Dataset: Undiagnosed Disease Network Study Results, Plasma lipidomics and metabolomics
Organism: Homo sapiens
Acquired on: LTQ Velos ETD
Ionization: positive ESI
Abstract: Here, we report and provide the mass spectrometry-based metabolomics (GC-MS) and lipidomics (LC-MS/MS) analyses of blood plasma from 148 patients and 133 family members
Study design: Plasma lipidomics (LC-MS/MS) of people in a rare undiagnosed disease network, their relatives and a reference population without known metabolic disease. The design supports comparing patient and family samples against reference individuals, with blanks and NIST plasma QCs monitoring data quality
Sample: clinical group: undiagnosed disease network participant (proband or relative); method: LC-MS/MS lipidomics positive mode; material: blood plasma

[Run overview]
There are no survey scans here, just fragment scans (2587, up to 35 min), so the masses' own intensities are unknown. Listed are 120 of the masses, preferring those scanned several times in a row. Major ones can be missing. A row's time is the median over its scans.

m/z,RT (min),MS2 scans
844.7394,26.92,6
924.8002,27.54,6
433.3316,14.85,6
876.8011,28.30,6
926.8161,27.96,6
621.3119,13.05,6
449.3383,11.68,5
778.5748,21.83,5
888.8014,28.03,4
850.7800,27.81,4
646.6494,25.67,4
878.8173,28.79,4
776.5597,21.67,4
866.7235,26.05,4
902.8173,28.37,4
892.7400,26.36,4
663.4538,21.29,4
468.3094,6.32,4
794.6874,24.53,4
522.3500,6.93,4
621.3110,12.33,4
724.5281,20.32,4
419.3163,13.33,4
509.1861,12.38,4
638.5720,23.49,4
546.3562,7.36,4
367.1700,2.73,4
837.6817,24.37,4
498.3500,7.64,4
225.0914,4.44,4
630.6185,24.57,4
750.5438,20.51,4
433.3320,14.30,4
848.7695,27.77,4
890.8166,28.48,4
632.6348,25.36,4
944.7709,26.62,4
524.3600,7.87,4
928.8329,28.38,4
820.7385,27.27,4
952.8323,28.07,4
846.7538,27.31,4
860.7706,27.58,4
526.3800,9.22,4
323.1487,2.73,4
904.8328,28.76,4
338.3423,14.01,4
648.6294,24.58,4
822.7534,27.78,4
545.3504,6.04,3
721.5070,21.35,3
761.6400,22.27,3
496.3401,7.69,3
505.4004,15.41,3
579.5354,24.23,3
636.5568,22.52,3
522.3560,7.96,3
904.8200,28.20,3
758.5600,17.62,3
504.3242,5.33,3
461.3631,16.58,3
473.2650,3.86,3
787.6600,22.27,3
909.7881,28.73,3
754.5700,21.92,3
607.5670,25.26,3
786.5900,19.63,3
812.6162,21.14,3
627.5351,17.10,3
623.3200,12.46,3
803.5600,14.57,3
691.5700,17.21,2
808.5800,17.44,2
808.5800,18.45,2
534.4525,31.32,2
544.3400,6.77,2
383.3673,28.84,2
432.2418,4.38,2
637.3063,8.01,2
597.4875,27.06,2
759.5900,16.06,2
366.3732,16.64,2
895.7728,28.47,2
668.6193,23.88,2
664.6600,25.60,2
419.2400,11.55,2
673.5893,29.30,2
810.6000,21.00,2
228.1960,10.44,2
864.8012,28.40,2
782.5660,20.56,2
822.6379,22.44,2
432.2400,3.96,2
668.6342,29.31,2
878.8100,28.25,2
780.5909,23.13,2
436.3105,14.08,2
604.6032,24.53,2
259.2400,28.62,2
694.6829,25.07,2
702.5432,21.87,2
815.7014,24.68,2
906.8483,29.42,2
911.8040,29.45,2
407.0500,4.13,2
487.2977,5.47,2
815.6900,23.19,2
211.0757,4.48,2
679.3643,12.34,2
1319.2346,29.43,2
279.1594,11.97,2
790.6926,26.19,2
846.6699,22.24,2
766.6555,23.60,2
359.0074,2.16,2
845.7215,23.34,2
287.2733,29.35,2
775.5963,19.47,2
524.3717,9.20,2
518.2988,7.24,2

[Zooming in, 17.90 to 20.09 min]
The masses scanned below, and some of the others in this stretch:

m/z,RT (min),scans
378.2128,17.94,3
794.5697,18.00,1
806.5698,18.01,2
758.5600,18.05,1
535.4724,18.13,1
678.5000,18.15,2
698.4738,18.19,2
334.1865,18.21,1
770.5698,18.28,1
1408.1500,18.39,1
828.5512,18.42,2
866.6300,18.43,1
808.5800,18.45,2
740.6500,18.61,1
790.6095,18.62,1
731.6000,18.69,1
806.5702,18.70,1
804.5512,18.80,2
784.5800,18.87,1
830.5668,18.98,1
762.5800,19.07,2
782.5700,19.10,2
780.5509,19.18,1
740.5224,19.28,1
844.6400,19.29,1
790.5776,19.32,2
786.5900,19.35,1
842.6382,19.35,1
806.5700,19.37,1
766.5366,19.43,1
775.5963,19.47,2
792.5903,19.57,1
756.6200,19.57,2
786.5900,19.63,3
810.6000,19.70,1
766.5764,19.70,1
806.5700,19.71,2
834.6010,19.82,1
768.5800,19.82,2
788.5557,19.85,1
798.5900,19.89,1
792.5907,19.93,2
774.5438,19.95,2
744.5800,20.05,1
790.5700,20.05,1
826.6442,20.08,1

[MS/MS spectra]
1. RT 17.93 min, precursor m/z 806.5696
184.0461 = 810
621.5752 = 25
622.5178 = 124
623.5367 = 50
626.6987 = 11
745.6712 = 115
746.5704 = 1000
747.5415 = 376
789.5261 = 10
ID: Best ion formula, uncertain: C46H81NO8P+.

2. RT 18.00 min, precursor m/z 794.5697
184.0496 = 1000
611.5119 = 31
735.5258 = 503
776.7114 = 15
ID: Best ion formula, uncertain: C45H81NO8P+.

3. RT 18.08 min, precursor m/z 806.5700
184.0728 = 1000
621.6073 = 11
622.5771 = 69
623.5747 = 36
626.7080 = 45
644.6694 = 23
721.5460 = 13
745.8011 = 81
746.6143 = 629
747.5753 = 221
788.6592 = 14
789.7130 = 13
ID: [M+H]+ of PC 38:6, C46H80NO8P (rule-based lipid annotation).
Assigned peaks: 622.5771: C39H76NO4+; 184.0728: C5H15NO4P+

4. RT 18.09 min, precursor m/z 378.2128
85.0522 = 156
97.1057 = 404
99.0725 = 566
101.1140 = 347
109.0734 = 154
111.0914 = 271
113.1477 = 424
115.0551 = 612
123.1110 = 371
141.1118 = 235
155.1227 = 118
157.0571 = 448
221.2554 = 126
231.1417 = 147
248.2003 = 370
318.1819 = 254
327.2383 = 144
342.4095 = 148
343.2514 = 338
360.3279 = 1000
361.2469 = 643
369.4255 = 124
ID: Small ions: 111.0914 C6H11N2+. Formula: undetermined. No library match.

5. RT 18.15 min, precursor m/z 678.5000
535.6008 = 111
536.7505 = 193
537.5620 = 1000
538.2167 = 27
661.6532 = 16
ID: Reads as inorganic or metal-containing ion. A better scan would help confirm this.

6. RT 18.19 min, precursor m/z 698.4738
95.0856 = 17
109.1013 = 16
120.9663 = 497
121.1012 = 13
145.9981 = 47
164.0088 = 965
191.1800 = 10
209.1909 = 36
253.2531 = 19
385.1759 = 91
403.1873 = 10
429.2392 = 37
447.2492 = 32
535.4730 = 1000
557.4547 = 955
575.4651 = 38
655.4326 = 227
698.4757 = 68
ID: C36H70NNaO8P+; most likely C36H70NO8P as [M+Na]+. No structure assigned. Class: Glycerophospholipids.
Assigned peaks: 698.4757: C36H70NNaO8P+ precursor; 655.4326: C34H65NaO8P+; 557.4547: C34H62NaO4+; 535.4730: C34H63O4+; 385.1759: C17H31NaO6P+; 164.0088: C2H8NNaO4P+; 145.9981: C2H6NNaO3P+

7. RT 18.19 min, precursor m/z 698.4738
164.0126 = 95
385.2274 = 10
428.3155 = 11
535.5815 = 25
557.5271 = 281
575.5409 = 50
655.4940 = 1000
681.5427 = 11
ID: Composition C36H70NNaO8P+; not identified further. A better scan would help confirm this.

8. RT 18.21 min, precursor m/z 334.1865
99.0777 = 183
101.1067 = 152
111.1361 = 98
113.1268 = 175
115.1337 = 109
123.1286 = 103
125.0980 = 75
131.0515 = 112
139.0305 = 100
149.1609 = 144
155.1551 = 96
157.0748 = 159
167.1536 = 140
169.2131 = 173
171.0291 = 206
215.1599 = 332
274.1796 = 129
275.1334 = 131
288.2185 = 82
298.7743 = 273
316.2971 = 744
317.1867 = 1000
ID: Small ions: 155.1551 C9H19N2+. Formula: undetermined. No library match.

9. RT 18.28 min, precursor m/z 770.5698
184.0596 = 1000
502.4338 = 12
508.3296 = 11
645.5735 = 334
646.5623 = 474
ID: Best ion formula, uncertain: C43H81NO8P+.

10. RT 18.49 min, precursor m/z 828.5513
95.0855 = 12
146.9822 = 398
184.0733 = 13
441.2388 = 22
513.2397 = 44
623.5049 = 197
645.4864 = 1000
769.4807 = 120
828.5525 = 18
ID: C46H80NNaO8P+; most likely C46H80NO8P as [M+Na]+. No structure assigned.
Assigned peaks: 828.5525: C46H80NNaO8P+ precursor; 769.4807: C43H71NaO8P+; 623.5049: C41H67O4+; 513.2397: C27H39NaO6P+; 146.9822: C2H5NaO4P+

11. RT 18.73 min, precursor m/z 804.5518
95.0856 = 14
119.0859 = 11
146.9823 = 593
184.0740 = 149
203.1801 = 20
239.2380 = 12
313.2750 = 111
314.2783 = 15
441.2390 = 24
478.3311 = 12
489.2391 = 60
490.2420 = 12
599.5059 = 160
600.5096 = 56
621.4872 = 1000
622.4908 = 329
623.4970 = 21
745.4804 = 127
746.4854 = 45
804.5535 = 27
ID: C44H80NNaO8P+; most likely C44H80NO8P as [M+Na]+. No structure assigned. Class: Glycerophospholipids.
Assigned peaks: 804.5535: C44H80NNaO8P+ precursor; 745.4804: C41H71NaO8P+; 599.5059: C39H67O4+; 489.2391: C25H39NaO6P+; 313.2750: C19H37O3+; 146.9823: C2H5NaO4P+

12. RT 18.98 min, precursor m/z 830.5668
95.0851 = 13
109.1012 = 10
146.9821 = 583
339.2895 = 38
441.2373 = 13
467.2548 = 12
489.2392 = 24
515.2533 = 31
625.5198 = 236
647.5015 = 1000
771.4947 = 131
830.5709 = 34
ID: C46H82NNaO8P+; most likely C46H82NO8P as [M+Na]+. No structure assigned.
Assigned peaks: 830.5709: C46H82NNaO8P+ precursor; 771.4947: C43H73NaO8P+; 146.9821: C2H5NaO4P+

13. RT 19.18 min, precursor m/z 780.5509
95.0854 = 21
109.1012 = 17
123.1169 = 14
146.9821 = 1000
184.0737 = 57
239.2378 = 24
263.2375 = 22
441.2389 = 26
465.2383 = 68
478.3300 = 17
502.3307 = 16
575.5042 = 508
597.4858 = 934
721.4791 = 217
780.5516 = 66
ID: C42H80NNaO8P+; most likely C42H80NO8P as [M+Na]+. No structure assigned. Class: Glycerophospholipids.
Assigned peaks: 780.5516: C42H80NNaO8P+ precursor; 721.4791: C39H71NaO8P+; 575.5042: C37H67O4+; 465.2383: C23H39NaO6P+; 146.9821: C2H5NaO4P+

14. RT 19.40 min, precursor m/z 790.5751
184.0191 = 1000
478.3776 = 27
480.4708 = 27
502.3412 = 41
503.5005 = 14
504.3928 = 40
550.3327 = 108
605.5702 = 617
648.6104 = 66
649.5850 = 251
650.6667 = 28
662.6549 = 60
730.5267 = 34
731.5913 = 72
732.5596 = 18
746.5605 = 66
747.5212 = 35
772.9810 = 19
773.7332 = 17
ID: Best ion formula, uncertain: C46H81NO7P+. A better scan would help confirm this.

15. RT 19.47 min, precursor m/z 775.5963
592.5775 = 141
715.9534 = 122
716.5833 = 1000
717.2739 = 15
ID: Tentatively the lipid PC 34:2 (C42H80NO8P, [M+NH4]+).

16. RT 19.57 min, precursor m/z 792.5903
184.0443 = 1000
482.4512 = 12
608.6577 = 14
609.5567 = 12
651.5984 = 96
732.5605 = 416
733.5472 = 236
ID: Best ion formula, uncertain: C46H83NO7P+.

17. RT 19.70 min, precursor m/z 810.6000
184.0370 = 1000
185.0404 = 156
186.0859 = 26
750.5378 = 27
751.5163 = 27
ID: Likely the lipid PC 38:4 (C46H84NO8P, [M+H]+).
Assigned peaks: 184.0370: C4H11NO5P+

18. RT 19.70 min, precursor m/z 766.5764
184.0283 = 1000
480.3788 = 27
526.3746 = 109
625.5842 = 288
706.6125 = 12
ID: Best ion formula, uncertain: C44H81NO7P+. A better scan would help confirm this.
Assigned peaks: 184.0283: C8H9O3P+•

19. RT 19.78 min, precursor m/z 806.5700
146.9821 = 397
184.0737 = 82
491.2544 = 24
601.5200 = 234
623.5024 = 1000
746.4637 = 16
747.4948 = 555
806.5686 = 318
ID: Likely the lipid PC 36:3 (C44H82NO8P, [M+Na]+).
Assigned peaks: 806.5686: C44H82NNaO8P+ precursor; 747.4948: C41H73NaO8P+; 601.5200: C39H69O4+; 146.9821: C2H5NaO4P+

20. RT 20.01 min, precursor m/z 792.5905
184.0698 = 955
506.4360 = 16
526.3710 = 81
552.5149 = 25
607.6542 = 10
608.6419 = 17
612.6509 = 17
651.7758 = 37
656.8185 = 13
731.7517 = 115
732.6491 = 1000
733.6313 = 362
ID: Best ion formula, uncertain: C46H83NO7P+. Some main peaks are unassigned, so the spectrum may be mixed.

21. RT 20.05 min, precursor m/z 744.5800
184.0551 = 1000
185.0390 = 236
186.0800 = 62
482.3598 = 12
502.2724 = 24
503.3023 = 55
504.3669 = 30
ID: Best ion formula, uncertain: C42H81NO7P+. The selected precursor is its M+2 isotope peak.

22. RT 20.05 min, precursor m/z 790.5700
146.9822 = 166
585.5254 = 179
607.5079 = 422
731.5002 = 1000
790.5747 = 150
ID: C44H82NNaO7P+; most likely C44H82NO7P as [M+Na]+. No structure assigned.
Assigned peaks: 790.5747: C44H82NNaO7P+ precursor; 731.5002: C41H73NaO7P+; 585.5254: C39H69O3+; 146.9822: C2H5NaO4P+

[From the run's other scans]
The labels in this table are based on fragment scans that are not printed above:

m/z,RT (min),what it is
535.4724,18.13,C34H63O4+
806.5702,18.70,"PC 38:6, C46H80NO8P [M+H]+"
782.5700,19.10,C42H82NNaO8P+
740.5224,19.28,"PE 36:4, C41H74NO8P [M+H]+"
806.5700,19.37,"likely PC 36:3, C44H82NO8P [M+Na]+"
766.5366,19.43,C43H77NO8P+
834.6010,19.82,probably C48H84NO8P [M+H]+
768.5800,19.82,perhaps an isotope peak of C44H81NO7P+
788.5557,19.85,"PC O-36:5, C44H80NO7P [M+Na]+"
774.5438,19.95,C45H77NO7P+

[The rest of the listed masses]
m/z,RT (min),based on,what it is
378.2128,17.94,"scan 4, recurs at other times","no label (perhaps background, or a peak's tail)"
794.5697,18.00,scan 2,tentatively C45H81NO8P+
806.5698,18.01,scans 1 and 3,"PC 38:6, C46H80NO8P [M+H]+"
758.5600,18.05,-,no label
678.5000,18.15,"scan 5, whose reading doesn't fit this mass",no label
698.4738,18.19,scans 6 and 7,probably C36H70NO8P [M+Na]+
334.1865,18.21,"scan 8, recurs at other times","no label (perhaps background, or a peak's tail)"
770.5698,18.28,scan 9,tentatively C43H81NO8P+
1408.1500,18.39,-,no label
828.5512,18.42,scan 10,probably C46H80NO8P [M+Na]+
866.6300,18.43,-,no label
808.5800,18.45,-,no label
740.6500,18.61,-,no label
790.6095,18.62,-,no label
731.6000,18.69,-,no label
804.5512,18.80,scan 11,probably C44H80NO8P [M+Na]+
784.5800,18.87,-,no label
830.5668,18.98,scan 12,probably C46H82NO8P [M+Na]+
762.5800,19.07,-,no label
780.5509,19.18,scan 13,probably C42H80NO8P [M+Na]+
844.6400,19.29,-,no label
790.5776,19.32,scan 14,tentatively C46H81NO7P+
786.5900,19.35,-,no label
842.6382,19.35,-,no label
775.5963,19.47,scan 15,"tentatively PC 34:2, C42H80NO8P [M+NH4]+"
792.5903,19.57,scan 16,tentatively C46H83NO7P+
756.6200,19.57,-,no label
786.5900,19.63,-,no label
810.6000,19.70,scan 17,"likely PC 38:4, C46H84NO8P [M+H]+"
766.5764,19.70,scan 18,tentatively C44H81NO7P+
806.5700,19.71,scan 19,"likely PC 36:3, C44H82NO8P [M+Na]+"
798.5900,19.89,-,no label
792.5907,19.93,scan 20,tentatively C46H83NO7P+ (the spectrum may be mixed)
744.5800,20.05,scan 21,perhaps an isotope peak of C42H81NO7P+
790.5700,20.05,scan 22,probably C44H82NO7P [M+Na]+
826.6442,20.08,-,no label